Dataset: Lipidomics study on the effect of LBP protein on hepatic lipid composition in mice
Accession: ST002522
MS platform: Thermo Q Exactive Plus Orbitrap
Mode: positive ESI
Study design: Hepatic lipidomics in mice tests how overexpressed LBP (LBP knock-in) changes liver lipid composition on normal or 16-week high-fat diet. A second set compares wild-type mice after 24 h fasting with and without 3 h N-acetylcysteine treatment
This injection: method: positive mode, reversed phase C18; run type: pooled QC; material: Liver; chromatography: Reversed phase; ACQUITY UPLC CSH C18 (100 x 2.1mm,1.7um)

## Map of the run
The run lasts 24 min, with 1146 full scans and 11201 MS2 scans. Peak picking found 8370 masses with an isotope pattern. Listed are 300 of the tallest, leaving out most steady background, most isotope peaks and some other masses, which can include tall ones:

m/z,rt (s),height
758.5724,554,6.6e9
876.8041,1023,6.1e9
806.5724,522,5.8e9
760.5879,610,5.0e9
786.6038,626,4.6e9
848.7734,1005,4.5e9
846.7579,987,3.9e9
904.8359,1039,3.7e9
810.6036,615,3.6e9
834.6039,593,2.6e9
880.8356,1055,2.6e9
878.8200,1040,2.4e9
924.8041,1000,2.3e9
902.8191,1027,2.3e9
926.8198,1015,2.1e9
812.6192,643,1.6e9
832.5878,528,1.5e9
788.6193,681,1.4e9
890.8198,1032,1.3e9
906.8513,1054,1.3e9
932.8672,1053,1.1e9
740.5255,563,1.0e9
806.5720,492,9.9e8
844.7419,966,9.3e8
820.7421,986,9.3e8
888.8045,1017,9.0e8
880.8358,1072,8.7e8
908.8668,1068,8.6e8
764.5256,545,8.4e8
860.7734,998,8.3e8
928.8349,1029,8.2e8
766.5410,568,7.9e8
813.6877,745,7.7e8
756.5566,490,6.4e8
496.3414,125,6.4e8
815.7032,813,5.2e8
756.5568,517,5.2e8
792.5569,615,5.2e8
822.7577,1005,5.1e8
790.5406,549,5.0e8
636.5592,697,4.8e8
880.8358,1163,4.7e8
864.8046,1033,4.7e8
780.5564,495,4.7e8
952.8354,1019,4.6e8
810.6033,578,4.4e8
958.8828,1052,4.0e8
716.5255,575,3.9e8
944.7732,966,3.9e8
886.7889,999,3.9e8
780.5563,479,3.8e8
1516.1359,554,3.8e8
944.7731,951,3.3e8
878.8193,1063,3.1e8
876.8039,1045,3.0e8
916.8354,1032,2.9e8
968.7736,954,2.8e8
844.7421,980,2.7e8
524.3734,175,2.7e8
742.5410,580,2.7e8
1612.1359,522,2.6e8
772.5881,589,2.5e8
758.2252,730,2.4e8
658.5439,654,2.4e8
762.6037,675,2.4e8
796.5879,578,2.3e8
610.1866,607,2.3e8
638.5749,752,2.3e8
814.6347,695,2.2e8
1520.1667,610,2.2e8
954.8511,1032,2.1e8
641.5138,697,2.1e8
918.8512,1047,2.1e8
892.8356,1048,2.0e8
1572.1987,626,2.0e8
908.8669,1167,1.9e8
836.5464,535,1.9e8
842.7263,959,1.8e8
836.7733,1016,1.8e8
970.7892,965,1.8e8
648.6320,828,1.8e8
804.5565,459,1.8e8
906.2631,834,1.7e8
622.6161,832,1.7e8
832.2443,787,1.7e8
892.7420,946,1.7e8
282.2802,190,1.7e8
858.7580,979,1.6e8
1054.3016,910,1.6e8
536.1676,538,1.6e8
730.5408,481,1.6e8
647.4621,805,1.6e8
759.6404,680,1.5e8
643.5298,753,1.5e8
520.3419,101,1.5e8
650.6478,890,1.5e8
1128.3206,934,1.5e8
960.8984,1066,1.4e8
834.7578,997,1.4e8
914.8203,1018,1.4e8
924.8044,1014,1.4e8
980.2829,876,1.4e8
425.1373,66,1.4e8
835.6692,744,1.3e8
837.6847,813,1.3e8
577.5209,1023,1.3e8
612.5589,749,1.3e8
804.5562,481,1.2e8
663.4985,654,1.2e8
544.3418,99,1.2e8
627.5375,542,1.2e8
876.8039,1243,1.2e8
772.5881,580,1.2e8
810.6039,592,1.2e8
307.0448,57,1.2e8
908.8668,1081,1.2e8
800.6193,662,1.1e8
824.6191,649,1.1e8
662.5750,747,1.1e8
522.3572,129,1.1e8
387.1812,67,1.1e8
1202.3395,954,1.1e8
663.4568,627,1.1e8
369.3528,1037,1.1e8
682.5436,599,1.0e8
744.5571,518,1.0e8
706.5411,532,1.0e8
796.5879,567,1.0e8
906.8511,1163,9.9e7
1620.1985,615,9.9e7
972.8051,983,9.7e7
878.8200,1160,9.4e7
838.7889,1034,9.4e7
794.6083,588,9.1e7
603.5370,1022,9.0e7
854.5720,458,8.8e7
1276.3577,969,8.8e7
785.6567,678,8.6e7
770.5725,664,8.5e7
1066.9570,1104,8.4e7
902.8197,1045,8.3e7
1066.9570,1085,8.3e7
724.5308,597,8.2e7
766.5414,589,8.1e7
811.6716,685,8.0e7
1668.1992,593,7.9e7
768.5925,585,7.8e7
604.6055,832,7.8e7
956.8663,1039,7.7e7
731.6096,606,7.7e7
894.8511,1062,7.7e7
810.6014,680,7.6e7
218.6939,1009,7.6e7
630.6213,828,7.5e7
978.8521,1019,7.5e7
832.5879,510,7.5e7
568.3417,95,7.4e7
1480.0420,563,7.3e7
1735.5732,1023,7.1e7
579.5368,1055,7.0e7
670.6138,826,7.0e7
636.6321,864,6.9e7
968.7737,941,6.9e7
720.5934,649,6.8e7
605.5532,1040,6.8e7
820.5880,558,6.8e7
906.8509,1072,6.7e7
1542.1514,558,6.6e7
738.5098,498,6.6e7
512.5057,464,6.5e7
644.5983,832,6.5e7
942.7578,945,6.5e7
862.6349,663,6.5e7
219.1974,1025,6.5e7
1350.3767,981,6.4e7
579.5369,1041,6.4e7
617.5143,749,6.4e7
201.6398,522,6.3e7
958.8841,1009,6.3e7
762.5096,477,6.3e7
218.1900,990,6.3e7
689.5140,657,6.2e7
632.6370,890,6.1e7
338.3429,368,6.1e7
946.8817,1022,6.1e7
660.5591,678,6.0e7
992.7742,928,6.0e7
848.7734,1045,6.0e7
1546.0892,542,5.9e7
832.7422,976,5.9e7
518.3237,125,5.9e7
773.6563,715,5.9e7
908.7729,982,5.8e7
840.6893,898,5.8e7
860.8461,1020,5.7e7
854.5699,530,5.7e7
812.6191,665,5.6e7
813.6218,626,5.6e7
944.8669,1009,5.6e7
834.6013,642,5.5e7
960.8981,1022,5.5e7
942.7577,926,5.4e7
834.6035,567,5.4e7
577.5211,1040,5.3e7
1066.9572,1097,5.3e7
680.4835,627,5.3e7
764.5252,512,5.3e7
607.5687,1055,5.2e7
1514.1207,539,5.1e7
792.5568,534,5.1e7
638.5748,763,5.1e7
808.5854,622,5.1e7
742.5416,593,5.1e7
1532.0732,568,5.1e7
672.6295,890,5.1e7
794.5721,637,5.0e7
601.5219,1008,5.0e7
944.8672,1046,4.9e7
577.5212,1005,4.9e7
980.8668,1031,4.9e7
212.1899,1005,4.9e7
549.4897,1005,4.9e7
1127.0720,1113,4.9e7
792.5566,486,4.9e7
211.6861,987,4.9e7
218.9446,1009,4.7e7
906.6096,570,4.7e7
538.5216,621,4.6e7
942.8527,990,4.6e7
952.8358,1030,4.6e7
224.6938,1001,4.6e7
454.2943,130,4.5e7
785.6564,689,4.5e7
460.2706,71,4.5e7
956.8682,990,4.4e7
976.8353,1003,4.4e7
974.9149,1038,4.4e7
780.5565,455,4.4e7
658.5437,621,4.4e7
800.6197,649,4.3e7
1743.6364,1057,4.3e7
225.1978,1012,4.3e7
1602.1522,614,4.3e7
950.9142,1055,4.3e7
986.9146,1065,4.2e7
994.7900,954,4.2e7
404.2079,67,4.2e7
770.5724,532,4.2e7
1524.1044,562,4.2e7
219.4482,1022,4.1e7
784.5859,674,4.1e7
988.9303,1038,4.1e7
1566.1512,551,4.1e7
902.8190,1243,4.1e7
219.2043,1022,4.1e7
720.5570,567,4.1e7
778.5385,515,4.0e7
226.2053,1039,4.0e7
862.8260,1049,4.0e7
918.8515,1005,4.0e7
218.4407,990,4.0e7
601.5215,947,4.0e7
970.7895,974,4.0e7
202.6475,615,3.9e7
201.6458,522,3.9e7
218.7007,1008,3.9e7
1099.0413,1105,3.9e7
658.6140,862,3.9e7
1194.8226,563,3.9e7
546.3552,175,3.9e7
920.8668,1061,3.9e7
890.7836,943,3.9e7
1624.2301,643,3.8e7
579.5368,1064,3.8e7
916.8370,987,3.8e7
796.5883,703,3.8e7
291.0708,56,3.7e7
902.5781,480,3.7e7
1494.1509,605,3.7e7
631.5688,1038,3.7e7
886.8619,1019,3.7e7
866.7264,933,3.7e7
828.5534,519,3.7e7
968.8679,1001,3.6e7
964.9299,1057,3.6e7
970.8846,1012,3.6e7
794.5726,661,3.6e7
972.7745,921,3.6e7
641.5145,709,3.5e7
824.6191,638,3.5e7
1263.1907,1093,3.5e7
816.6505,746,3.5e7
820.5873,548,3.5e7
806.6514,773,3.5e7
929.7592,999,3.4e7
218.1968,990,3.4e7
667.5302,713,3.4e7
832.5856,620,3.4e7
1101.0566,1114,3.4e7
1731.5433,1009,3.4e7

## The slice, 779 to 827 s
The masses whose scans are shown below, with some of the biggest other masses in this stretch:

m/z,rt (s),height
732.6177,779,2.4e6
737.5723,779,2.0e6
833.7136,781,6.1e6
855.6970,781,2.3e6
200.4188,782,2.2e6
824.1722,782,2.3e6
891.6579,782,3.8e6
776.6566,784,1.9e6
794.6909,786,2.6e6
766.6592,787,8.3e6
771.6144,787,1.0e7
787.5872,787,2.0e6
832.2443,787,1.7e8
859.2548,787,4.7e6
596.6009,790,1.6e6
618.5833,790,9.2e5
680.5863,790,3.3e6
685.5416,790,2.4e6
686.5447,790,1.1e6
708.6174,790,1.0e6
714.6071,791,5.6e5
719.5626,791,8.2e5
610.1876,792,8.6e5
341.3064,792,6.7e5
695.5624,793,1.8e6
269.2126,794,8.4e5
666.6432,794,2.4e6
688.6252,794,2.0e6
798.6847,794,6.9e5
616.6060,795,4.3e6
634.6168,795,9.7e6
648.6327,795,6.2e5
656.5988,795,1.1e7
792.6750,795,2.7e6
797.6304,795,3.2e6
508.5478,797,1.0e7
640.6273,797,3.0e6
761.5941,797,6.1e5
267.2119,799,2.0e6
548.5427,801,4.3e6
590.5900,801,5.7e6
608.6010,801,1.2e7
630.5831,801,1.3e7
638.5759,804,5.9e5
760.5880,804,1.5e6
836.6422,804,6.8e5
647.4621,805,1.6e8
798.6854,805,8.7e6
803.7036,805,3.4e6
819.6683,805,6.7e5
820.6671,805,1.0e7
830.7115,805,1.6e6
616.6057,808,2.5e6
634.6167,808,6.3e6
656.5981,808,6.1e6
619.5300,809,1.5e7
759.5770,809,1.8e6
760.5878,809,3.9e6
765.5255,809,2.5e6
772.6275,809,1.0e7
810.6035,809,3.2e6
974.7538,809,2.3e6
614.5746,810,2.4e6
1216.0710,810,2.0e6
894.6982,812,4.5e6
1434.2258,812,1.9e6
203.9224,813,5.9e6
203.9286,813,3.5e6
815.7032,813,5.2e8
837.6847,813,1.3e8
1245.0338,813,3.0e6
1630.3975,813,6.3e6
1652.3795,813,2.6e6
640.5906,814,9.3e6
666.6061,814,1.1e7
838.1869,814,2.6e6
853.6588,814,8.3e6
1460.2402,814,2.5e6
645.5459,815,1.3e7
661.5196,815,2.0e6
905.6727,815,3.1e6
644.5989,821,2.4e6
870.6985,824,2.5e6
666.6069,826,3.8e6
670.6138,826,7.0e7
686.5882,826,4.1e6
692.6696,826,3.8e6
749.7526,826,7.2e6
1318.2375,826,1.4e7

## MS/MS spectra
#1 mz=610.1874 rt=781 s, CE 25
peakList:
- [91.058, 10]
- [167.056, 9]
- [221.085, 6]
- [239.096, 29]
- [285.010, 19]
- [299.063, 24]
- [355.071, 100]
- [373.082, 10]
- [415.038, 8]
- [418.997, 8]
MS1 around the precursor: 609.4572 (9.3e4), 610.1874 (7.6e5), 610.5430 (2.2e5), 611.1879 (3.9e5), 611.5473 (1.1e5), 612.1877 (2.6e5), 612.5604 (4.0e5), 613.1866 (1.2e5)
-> Likely siloxane background ion. Confidence 0.95.

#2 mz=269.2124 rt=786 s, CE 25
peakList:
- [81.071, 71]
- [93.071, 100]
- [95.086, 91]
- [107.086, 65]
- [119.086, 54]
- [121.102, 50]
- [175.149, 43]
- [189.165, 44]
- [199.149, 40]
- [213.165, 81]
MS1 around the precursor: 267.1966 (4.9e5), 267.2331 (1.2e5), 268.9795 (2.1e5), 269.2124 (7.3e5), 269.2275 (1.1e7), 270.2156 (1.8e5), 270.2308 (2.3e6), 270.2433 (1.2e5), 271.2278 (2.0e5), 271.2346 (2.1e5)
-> Tentative composition C16H29O3+. Confidence 0.79. The spectrum may be mixed.
Assigned peaks: 81.071: C6H9+; 93.071: C7H9+; 95.086: C7H11+; 107.086: C8H11+; 119.086: C9H11+; 121.102: C9H13+; 175.149: C13H19+; 189.165: C14H21+; 199.149: C15H19+

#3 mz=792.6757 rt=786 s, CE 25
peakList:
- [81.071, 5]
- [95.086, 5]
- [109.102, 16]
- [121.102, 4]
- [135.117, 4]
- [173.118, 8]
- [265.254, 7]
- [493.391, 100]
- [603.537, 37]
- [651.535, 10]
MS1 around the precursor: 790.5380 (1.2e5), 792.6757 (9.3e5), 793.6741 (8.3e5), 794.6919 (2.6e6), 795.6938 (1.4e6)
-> Tentative composition C48H90NO7+.
Assigned peaks: 81.071: C6H9+; 95.086: C7H11+; 109.102: C8H13+; 121.102: C9H13+; 135.117: C10H15+; 173.118: C9H17O3+; 265.254: C18H33O+; 493.391: C30H53O5+; 603.537: C39H71O4+

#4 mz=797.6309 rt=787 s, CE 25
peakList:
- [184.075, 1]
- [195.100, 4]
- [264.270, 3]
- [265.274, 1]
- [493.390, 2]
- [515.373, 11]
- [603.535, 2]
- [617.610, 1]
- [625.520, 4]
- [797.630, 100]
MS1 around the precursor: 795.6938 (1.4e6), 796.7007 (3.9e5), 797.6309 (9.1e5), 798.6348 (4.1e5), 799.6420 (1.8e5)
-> Tentative composition C48H86NaO7+.
Assigned peaks: 195.100: C9H16NaO3+; 493.390: C28H54NaO5+; 515.373: C30H52NaO5+; 603.535: C37H72NaO4+; 625.520: C39H70NaO4+; 797.630: C48H86NaO7+ precursor

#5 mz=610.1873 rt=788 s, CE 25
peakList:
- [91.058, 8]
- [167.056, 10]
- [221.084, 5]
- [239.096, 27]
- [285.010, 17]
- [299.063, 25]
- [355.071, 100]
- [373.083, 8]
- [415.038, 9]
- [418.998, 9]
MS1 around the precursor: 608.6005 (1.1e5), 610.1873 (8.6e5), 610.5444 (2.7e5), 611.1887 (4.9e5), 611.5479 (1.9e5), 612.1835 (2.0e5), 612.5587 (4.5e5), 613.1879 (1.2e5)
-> Likely siloxane background ion. Confidence 0.95.

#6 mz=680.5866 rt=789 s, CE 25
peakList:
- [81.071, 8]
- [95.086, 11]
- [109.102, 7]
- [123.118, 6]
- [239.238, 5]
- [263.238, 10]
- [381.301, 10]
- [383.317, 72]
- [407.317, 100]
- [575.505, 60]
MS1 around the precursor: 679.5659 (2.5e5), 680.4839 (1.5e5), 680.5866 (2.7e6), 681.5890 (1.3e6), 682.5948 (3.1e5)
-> Composition C41H78NO6+; not identified further.

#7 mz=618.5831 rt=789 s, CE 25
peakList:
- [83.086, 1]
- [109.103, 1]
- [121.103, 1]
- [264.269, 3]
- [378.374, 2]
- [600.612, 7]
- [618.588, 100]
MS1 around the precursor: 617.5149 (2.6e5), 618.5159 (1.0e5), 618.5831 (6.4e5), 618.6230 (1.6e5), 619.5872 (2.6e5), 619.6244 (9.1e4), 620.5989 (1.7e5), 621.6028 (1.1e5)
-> Composition C38H77NNaO3+; not identified further. Another ion of the same compound would help confirm this.

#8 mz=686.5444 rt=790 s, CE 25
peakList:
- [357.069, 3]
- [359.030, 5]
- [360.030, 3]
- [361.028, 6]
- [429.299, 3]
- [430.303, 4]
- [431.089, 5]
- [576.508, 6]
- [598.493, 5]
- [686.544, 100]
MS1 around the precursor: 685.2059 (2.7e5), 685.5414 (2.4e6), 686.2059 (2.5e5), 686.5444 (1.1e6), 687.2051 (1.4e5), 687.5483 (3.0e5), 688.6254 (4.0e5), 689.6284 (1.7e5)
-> Composition C41H74NaO6+; not identified further. The selected precursor is its M+1 isotope peak.

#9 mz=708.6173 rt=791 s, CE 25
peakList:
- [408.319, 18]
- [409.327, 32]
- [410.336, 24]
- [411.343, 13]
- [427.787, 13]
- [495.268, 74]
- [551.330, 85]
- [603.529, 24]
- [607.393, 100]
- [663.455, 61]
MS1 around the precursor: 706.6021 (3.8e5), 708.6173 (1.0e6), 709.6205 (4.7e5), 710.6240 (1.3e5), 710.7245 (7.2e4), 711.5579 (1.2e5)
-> Tentative composition C43H82NO6+. The call may need more than this one scan. Some main peaks are unassigned, so the spectrum may be mixed.

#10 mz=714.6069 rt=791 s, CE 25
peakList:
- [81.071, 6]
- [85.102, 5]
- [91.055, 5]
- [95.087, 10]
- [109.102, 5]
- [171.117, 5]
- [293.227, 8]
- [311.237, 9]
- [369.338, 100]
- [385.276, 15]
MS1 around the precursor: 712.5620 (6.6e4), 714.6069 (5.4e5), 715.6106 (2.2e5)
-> Composition C45H80NO5+; not identified further.

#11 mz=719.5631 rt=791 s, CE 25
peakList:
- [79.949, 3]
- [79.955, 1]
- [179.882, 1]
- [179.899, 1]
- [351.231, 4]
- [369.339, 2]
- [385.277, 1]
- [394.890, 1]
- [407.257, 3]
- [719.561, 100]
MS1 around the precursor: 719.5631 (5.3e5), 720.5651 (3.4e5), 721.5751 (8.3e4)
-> Composition C45H76NaO5+; not identified further. Another ion of the same compound would help confirm this.

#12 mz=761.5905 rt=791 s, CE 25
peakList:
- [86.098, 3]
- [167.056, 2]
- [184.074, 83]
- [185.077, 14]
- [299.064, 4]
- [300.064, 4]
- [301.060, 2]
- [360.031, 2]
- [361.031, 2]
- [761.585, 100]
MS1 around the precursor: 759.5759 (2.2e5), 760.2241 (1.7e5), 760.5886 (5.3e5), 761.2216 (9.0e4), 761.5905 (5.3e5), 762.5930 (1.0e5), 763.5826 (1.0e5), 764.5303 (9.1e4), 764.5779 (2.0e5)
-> Probably PC 34:1, C42H82NO8P, as [M+H]+. The selected precursor is its M+1 isotope peak. Confidence 0.87.

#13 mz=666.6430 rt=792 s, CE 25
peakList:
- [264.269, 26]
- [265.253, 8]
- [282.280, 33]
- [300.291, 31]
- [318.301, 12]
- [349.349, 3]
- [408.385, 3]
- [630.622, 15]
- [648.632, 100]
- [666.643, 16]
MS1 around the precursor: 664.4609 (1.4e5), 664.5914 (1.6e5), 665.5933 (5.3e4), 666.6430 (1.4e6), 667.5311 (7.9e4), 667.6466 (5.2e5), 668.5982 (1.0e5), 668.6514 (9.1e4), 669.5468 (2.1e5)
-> Tentatively the lipid Cer 42:1;O3 (C42H83NO4, [M+H]+). Confidence 0.58.
Assigned peaks: 282.280: C18H36NO+; 318.301: C18H40NO3+; 630.622: C42H80NO2+ (loss of 2 H2O); 648.632: C42H82NO3+ (loss of H2O); 666.643: C42H84NO4+ precursor

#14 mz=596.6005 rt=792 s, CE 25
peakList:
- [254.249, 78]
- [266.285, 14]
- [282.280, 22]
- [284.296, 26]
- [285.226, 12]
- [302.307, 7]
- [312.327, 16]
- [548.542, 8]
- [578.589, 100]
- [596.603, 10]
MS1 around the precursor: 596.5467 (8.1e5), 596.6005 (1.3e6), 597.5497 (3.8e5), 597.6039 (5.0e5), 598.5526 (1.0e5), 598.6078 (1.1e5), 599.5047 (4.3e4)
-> Tentative: Cer 38:0;O2 (C38H77NO3, [M+H]+). Sum composition; the individual chains are not resolved.
Assigned peaks: 284.296: C18H38NO+; 302.307: C18H40NO2+; 578.589: C38H76NO2+ (loss of H2O); 596.603: C38H78NO3+ precursor

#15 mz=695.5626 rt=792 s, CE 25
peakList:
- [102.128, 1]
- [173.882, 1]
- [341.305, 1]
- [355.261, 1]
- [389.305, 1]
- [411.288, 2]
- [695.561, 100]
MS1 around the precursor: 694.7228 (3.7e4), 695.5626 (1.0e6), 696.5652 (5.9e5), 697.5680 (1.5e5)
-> Tentative composition C43H76NaO5+. Another ion of the same compound would help confirm this.

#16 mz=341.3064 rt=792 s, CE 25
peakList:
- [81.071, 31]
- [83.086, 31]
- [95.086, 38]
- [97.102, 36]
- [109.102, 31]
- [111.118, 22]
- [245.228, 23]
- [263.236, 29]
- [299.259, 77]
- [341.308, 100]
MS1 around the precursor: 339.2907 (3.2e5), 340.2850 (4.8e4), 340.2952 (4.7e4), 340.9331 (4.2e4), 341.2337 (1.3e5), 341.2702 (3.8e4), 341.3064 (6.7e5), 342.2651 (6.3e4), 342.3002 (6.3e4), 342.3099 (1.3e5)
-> C21H41O3+; most likely C21H40O3 as [M+H]+. No structure assigned. Confidence 0.84.
Assigned peaks: 81.071: C6H9+; 83.086: C6H11+; 95.086: C7H11+; 97.102: C7H13+; 109.102: C8H13+; 111.118: C8H15+; 245.228: C18H29+; 341.308: C21H41O3+ precursor

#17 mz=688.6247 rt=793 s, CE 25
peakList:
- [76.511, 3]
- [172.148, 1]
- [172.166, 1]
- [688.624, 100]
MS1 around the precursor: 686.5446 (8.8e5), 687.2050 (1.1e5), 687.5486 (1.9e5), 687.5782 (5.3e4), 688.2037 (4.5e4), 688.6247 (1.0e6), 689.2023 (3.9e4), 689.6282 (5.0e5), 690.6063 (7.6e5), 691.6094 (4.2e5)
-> Appears at about the same time as scan 13, and together they fit one molecule, C42H83NO4, as [M+H]+ there and [M+Na]+ here. That would make the ion C42H83NNaO4+.

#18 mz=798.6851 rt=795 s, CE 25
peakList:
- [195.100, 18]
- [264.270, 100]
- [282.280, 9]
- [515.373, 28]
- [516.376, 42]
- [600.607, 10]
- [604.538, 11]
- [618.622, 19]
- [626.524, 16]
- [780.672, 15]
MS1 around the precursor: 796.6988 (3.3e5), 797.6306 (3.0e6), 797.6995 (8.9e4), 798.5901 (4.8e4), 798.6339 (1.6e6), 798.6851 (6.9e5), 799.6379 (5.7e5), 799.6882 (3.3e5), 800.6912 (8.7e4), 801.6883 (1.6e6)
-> [M+H]+ of HexCer 41:1;O2, C47H91NO8. The spectrum may be mixed.

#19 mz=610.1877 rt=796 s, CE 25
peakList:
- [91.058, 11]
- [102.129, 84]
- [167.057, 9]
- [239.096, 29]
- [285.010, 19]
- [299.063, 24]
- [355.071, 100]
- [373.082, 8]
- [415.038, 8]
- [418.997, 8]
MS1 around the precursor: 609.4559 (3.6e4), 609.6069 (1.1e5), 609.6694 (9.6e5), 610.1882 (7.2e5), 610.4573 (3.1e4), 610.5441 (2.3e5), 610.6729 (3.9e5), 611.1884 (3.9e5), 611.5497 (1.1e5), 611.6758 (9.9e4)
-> Likely siloxane background ion. A better scan would help confirm this. Confidence 0.93.

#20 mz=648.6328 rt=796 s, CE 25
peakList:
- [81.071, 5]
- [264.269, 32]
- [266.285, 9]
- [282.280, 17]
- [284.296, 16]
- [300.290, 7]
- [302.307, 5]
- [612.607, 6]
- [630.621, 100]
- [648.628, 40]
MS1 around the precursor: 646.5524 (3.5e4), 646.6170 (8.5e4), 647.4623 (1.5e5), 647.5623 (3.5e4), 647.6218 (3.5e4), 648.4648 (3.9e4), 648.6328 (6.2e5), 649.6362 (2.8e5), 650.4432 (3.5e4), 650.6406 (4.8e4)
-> Appears at about the same time as scan 13, and together they fit one molecule, C42H83NO4, as [M+H]+ there and [M+H-H2O]+ here. Going by this scan only: The fragments point to ceramide: Cer 18:1;O2/24:1, C42H81NO3, [M+H]+.
Assigned peaks: 81.071: C6H9+; 266.285: C18H36N+; 282.280: C18H36NO+; 302.307: C18H40NO2+; 630.621: C42H80NO2+ (loss of H2O); 648.628: C42H82NO3+ precursor

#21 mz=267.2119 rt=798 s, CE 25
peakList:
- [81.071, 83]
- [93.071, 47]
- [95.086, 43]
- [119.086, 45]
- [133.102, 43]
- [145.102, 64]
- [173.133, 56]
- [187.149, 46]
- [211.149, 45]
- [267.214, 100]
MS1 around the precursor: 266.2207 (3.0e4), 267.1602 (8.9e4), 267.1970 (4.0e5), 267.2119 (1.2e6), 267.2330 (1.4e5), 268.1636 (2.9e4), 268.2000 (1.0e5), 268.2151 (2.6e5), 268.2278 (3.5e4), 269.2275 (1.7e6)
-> Composition C20H27+; not identified further. Confidence 1.00.
Assigned peaks: 81.071: C6H9+; 93.071: C7H9+; 95.086: C7H11+; 119.086: C9H11+; 133.102: C10H13+; 145.102: C11H13+; 173.133: C13H17+ (loss of C7H10); 187.149: C14H19+ (loss of C6H8); 211.149: C16H19+ (loss of C4H8); 267.214: C20H27+ precursor

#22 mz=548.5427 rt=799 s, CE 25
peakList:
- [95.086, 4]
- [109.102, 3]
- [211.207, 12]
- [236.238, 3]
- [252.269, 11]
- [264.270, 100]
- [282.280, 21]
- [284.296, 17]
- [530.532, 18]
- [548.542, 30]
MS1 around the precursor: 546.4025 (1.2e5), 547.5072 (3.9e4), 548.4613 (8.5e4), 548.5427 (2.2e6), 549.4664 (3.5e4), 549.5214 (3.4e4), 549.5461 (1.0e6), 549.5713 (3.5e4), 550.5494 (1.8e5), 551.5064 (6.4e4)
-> ceramide; Cer 18:1;O2/18:0; C36H71NO3; [M+H-H2O]+. Double-bond positions are not determined.
Assigned peaks: 211.207: C14H27O+; 252.269: C17H34N+; 530.532: C36H68NO+ (loss of H2O); 548.542: C36H70NO2+ precursor

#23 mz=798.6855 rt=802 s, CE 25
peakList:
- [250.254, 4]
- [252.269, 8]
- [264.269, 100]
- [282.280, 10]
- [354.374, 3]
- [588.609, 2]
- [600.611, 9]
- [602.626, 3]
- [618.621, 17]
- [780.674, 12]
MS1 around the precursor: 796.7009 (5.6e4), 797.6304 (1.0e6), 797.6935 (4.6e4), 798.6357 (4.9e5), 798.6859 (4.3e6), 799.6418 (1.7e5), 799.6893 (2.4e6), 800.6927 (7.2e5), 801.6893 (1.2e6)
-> Level 3: HexCer 18:1;O2/23:0 | C47H91NO8 | [M+H]+.
Assigned peaks: 600.611: C41H78NO+; 618.621: C41H80NO2+

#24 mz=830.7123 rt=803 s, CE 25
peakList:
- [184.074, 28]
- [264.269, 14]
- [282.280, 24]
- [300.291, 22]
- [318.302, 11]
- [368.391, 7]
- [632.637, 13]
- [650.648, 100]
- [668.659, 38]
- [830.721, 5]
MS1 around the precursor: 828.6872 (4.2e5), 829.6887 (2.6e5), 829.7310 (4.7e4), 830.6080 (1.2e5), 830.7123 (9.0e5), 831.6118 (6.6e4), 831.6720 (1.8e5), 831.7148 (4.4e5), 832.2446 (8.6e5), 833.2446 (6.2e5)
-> C48H96NO9+; most likely C48H95NO9 as [M+H]+. No structure assigned. Confidence 0.98. Likely class: Fatty Acyls.
Assigned peaks: 282.280: C18H36NO+; 300.291: C18H38NO2+; 318.302: C18H40NO3+; 368.391: C24H50NO+; 632.637: C42H82NO2+; 650.648: C42H84NO3+; 668.659: C42H86NO4+; 830.721: C48H96NO9+ precursor

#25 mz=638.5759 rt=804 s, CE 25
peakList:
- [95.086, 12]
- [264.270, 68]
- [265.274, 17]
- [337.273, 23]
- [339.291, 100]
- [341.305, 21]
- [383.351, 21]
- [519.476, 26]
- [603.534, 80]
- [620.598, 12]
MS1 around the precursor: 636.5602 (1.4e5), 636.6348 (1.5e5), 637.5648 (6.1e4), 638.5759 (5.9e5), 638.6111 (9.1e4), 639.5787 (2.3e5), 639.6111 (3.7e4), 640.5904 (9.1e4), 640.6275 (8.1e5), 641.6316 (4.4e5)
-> Composition C39H76NO5+; not identified further. A better scan would help confirm this.

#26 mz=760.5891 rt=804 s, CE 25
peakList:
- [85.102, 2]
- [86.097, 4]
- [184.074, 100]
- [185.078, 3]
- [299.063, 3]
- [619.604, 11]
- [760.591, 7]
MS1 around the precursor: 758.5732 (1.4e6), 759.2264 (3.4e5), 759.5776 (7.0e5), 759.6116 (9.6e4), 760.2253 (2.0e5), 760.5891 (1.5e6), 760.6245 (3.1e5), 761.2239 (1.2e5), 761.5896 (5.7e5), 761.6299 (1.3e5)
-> Fragments are those of a phosphatidylcholine. Mass fits PC 34:1, C42H82NO8P, as [M+H]+. Only the total of carbons and double bonds is known.
Assigned peaks: 86.097: C5H12N+; 184.074: C5H15NO4P+; 760.591: C42H83NO8P+ precursor

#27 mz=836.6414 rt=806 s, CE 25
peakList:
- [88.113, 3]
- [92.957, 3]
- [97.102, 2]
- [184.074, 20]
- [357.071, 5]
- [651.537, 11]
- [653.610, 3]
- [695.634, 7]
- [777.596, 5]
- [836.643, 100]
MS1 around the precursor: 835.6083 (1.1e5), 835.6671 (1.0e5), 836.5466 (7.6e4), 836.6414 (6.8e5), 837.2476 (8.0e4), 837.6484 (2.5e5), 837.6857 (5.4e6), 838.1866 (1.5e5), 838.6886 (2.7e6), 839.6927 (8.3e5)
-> Comes out with scan 23, and the two masses fit one molecule, C47H91NO8, as [M+H]+ there and [M+K]+ here. From this scan alone: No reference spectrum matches. No confident formula. By mass alone: 97.102 C7H13+, 88.113 C5H14N+.

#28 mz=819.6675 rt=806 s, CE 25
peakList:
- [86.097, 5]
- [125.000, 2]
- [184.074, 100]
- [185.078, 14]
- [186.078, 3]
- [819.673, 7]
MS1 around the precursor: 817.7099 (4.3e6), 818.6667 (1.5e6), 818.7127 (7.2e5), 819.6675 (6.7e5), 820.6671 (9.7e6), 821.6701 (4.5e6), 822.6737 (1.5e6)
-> Tentatively the lipid PC 38:0 (C46H92NO8P, [M+H]+). The selected precursor is its M+1 isotope peak. Confidence 0.70.

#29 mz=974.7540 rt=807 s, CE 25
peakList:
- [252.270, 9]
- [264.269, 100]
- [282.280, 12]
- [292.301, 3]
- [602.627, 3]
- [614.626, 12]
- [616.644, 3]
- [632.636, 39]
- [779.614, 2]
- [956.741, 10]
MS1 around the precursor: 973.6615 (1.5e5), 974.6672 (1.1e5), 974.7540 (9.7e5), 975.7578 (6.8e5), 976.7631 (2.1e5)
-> Hex2Cer 18:1;O2/24:0, C54H103NO13, [M+H]+ (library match).
Assigned peaks: 252.270: C17H34N+; 602.627: C41H80NO+; 632.636: C42H82NO2+

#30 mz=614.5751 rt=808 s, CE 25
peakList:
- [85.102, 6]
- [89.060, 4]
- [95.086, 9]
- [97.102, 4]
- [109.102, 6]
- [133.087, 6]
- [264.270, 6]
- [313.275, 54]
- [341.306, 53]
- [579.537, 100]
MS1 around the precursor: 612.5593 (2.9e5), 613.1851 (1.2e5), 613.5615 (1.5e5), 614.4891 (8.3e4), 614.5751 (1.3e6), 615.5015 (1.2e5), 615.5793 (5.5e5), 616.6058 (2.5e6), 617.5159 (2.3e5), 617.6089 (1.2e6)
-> diacylglycerol; DG 16:0_18:0; C37H72O5; [M+NH4]+. Branching and the place of the chain on the backbone are not determined.
Assigned peaks: 85.102: C6H13+; 95.086: C7H11+; 109.102: C8H13+; 264.270: C18H34N+; 341.306: C21H41O3+; 579.537: C37H71O4+ (loss of H2O + NH3)

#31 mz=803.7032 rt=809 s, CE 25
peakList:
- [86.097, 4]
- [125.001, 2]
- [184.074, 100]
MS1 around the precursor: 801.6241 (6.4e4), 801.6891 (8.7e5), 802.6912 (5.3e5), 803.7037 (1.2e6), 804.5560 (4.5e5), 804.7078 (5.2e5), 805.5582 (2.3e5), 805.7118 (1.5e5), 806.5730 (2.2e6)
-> C46H96N2O6P+; most likely C46H95N2O6P as [M+H]+. No structure assigned. Confidence 0.98. Likely class: Sphingolipids.
Assigned peaks: 86.097: C5H12N+; 184.074: C5H15NO4P+

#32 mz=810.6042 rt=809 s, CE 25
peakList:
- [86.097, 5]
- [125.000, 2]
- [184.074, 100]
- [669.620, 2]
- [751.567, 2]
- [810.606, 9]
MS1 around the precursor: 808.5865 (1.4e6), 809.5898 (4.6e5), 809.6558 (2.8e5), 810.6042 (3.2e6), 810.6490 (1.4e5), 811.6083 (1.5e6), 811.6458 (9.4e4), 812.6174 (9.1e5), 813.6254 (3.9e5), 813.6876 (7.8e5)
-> Lipid: PC 38:4 (C46H84NO8P, [M+H]+). Sum composition; the individual chains are not resolved.
Assigned peaks: 86.097: C5H12N+; 184.074: C5H15NO4P+; 810.606: C46H85NO8P+ precursor

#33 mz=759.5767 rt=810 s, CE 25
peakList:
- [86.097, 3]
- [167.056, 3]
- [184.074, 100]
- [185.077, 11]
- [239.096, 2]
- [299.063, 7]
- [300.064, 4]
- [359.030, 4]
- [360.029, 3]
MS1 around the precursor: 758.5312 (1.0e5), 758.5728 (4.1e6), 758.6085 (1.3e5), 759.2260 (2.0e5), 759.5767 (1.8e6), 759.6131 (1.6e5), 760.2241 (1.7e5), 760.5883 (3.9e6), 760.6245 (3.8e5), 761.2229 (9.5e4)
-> Probably PC 34:2, C42H80NO8P, as [M+H]+. The selected precursor is its M+1 isotope peak. Confidence 0.84.

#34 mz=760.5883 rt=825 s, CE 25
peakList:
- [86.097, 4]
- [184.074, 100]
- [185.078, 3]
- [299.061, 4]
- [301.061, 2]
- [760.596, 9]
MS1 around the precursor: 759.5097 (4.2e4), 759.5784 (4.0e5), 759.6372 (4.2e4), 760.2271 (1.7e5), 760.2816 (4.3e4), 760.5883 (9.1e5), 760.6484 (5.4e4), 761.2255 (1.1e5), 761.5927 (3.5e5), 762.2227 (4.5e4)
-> Level 3: PC 34:1 | C42H82NO8P | [M+H]+.
Assigned peaks: 184.074: C5H15NO4P+; 760.596: C42H83NO8P+ precursor

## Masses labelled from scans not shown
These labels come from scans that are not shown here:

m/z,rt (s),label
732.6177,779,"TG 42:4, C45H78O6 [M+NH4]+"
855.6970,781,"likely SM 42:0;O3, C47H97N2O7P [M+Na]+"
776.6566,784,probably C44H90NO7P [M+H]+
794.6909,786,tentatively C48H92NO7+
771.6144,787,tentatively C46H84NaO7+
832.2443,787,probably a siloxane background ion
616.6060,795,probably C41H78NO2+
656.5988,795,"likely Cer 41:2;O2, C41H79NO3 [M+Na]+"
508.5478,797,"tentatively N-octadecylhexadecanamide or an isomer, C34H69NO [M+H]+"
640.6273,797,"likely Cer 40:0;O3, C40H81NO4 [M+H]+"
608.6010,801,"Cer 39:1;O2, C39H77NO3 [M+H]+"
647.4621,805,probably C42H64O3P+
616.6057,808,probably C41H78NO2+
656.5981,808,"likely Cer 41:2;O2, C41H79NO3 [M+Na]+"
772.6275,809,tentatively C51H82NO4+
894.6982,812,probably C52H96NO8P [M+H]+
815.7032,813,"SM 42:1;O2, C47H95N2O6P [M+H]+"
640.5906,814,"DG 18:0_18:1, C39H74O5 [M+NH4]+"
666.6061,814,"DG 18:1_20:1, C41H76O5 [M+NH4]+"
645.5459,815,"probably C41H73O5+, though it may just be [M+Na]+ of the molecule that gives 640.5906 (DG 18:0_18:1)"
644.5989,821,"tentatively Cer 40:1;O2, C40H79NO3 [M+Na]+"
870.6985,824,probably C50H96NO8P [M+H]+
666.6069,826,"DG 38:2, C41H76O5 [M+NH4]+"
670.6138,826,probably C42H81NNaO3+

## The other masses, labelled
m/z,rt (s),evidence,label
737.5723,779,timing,probably [M+Na]+ of the molecule that gives 732.6177 (TG 42:4)
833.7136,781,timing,probably [M+H]+ of the molecule that gives 855.6970 (likely SM 42:0;O3)
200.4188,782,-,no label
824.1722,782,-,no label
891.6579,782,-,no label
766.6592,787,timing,probably [M+NH4]+ of the molecule that gives 771.6144 (tentatively C46H84O7)
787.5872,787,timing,probably [M+K]+ of the molecule that gives 771.6144 (tentatively C46H84O7)
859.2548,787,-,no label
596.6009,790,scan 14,"tentatively Cer 38:0;O2 or an isomer, C38H77NO3 [M+H]+"
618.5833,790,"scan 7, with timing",probably [M+Na]+ of the molecule that gives 596.6009 (tentatively Cer 38:0;O2 or an isomer)
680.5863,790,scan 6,probably C41H78NO6+
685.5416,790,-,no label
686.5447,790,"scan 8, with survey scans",probably an isotope peak of 685.5416
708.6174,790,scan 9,tentatively C43H82NO6+ (the spectrum may be mixed)
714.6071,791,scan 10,probably C45H80NO5+
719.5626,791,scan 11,probably C45H76NaO5+
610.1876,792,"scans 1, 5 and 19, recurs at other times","probably a siloxane background ion (perhaps background, or a peak's tail)"
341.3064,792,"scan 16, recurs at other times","probably C21H40O3 [M+H]+ (perhaps background, or a peak's tail)"
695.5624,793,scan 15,tentatively C43H76NaO5+
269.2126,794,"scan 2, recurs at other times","tentatively C16H29O3+ (the spectrum may be mixed) (perhaps background, or a peak's tail)"
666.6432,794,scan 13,"tentatively Cer 42:1;O3, C42H83NO4 [M+H]+"
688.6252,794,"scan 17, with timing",probably [M+Na]+ of the molecule that gives 666.6432 (tentatively Cer 42:1;O3)
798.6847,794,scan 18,"likely HexCer 41:1;O2, C47H91NO8 [M+H]+ (the spectrum may be mixed)"
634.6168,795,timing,probably [M+H]+ of the molecule that gives 656.5988 (likely Cer 41:2;O2)
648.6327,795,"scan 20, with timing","Cer 18:1;O2/24:1, C42H81NO3 [M+H]+, though it may just be [M+H-H2O]+ of the molecule that gives 666.6432 (tentatively Cer 42:1;O3)"
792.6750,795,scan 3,tentatively C48H90NO7+
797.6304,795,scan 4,tentatively C48H86NaO7+
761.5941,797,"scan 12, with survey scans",probably an isotope peak of 760.5878
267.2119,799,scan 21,C20H27+
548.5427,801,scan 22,"Cer 18:1;O2/18:0, C36H71NO3 [M+H-H2O]+"
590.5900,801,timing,probably [M+H-H2O]+ of the molecule that gives 608.6010 (Cer 39:1;O2)
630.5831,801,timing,probably [M+Na]+ of the molecule that gives 608.6010 (Cer 39:1;O2)
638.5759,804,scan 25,probably C39H76NO5+
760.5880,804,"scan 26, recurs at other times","PC 34:1, C42H82NO8P [M+H]+ (perhaps background, or a peak's tail)"
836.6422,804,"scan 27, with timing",probably [M+K]+ of the molecule that gives 798.6854 (HexCer 18:1;O2/23:0)
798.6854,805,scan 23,"HexCer 18:1;O2/23:0, C47H91NO8 [M+H]+"
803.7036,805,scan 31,probably C46H95N2O6P [M+H]+
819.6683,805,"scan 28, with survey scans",probably an isotope peak of 818.6664
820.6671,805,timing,probably [M+Na]+ of the molecule that gives 798.6854 (HexCer 18:1;O2/23:0)
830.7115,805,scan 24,probably C48H95NO9 [M+H]+
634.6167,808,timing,probably [M+H]+ of the molecule that gives 656.5981 (likely Cer 41:2;O2)
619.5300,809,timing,probably [M+Na]+ of the molecule that gives 614.5746 (DG 16:0_18:0)
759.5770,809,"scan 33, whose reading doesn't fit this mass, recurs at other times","no label (perhaps background, or a peak's tail)"
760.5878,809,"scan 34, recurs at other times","PC 34:1, C42H82NO8P [M+H]+ (perhaps background, or a peak's tail)"
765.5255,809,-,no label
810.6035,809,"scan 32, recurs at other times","PC 38:4, C46H84NO8P [M+H]+ (perhaps background, or a peak's tail)"
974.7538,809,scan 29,"putatively Hex2Cer 18:1;O2/24:0, C54H103NO13 [M+H]+"
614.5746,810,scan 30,"DG 16:0_18:0, C37H72O5 [M+NH4]+"
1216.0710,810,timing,probably [2M+Na]+ of the molecule that gives 614.5746 (DG 16:0_18:0)
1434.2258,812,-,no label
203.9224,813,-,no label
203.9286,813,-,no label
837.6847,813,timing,probably [M+Na]+ of the molecule that gives 815.7032 (SM 42:1;O2)
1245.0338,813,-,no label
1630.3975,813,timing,probably [2M+H]+ of the molecule that gives 815.7032 (SM 42:1;O2)
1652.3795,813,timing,probably [2M+Na]+ of the molecule that gives 815.7032 (SM 42:1;O2)
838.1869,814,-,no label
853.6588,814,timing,probably [M+K]+ of the molecule that gives 815.7032 (SM 42:1;O2)
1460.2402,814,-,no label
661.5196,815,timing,probably [M+K]+ of the molecule that gives 640.5906 (DG 18:0_18:1)
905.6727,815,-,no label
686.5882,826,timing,probably [M+K]+ of the molecule that gives 670.6138 (C42H81NO3)
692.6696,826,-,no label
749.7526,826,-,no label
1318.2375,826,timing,probably [2M+Na]+ of the molecule that gives 670.6138 (C42H81NO3)

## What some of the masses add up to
- At 779 s, 2 masses probably come from one molecule, TG 42:4 (C45H78O6): 732.6177 [M+NH4]+ and 737.5723 [M+Na]+.
- At 781 s, 2 masses probably come from one molecule, likely SM 42:0;O3 (C47H97N2O7P): 855.6970 [M+Na]+ and 833.7136 [M+H]+.
- At 787 s, 3 masses probably come from one molecule, C46H84O7: 771.6144 [M+Na]+, 766.6592 [M+NH4]+ and 787.5872 [M+K]+.
- At 790 s, 2 masses probably come from one molecule, tentatively Cer 38:0;O2 or an isomer (C38H77NO3): 596.6009 [M+H]+ and 618.5833 [M+Na]+.
- At 794 s, 2 masses probably come from one molecule, tentatively Cer 42:1;O3 (C42H83NO4): 666.6432 [M+H]+ and 688.6252 [M+Na]+.
- At 795 s, 2 masses probably come from one molecule, likely Cer 41:2;O2 (C41H79NO3): 656.5988 [M+Na]+ and 634.6168 [M+H]+.
- At 801 s, 3 masses probably come from one molecule, Cer 39:1;O2 (C39H77NO3): 608.6010 [M+H]+, 630.5831 [M+Na]+ and 590.5900 [M+H-H2O]+.
- At 805 s, 3 masses probably come from one molecule, HexCer 18:1;O2/23:0 (C47H91NO8): 798.6854 [M+H]+, 820.6671 [M+Na]+ and 836.6422 [M+K]+.
- At 808 s, 2 masses probably come from one molecule, likely Cer 41:2;O2 (C41H79NO3): 656.5981 [M+Na]+ and 634.6167 [M+H]+.
- At 810 s, 3 masses probably come from one molecule, DG 16:0_18:0 (C37H72O5): 614.5746 [M+NH4]+, 619.5300 [M+Na]+ and 1216.0710 [2M+Na]+.
- At 813 s, 5 masses probably come from one molecule, SM 42:1;O2 (C47H95N2O6P): 815.7032 [M+H]+, 837.6847 [M+Na]+, 853.6588 [M+K]+, 1630.3975 [2M+H]+ and 1652.3795 [2M+Na]+.
- At 814 s, 2 masses probably come from one molecule, DG 18:0_18:1 (C39H74O5): 640.5906 [M+NH4]+ and 661.5196 [M+K]+.
- At 826 s, 3 masses probably come from one molecule, C42H81NO3: 670.6138 [M+Na]+, 686.5882 [M+K]+ and 1318.2375 [2M+Na]+.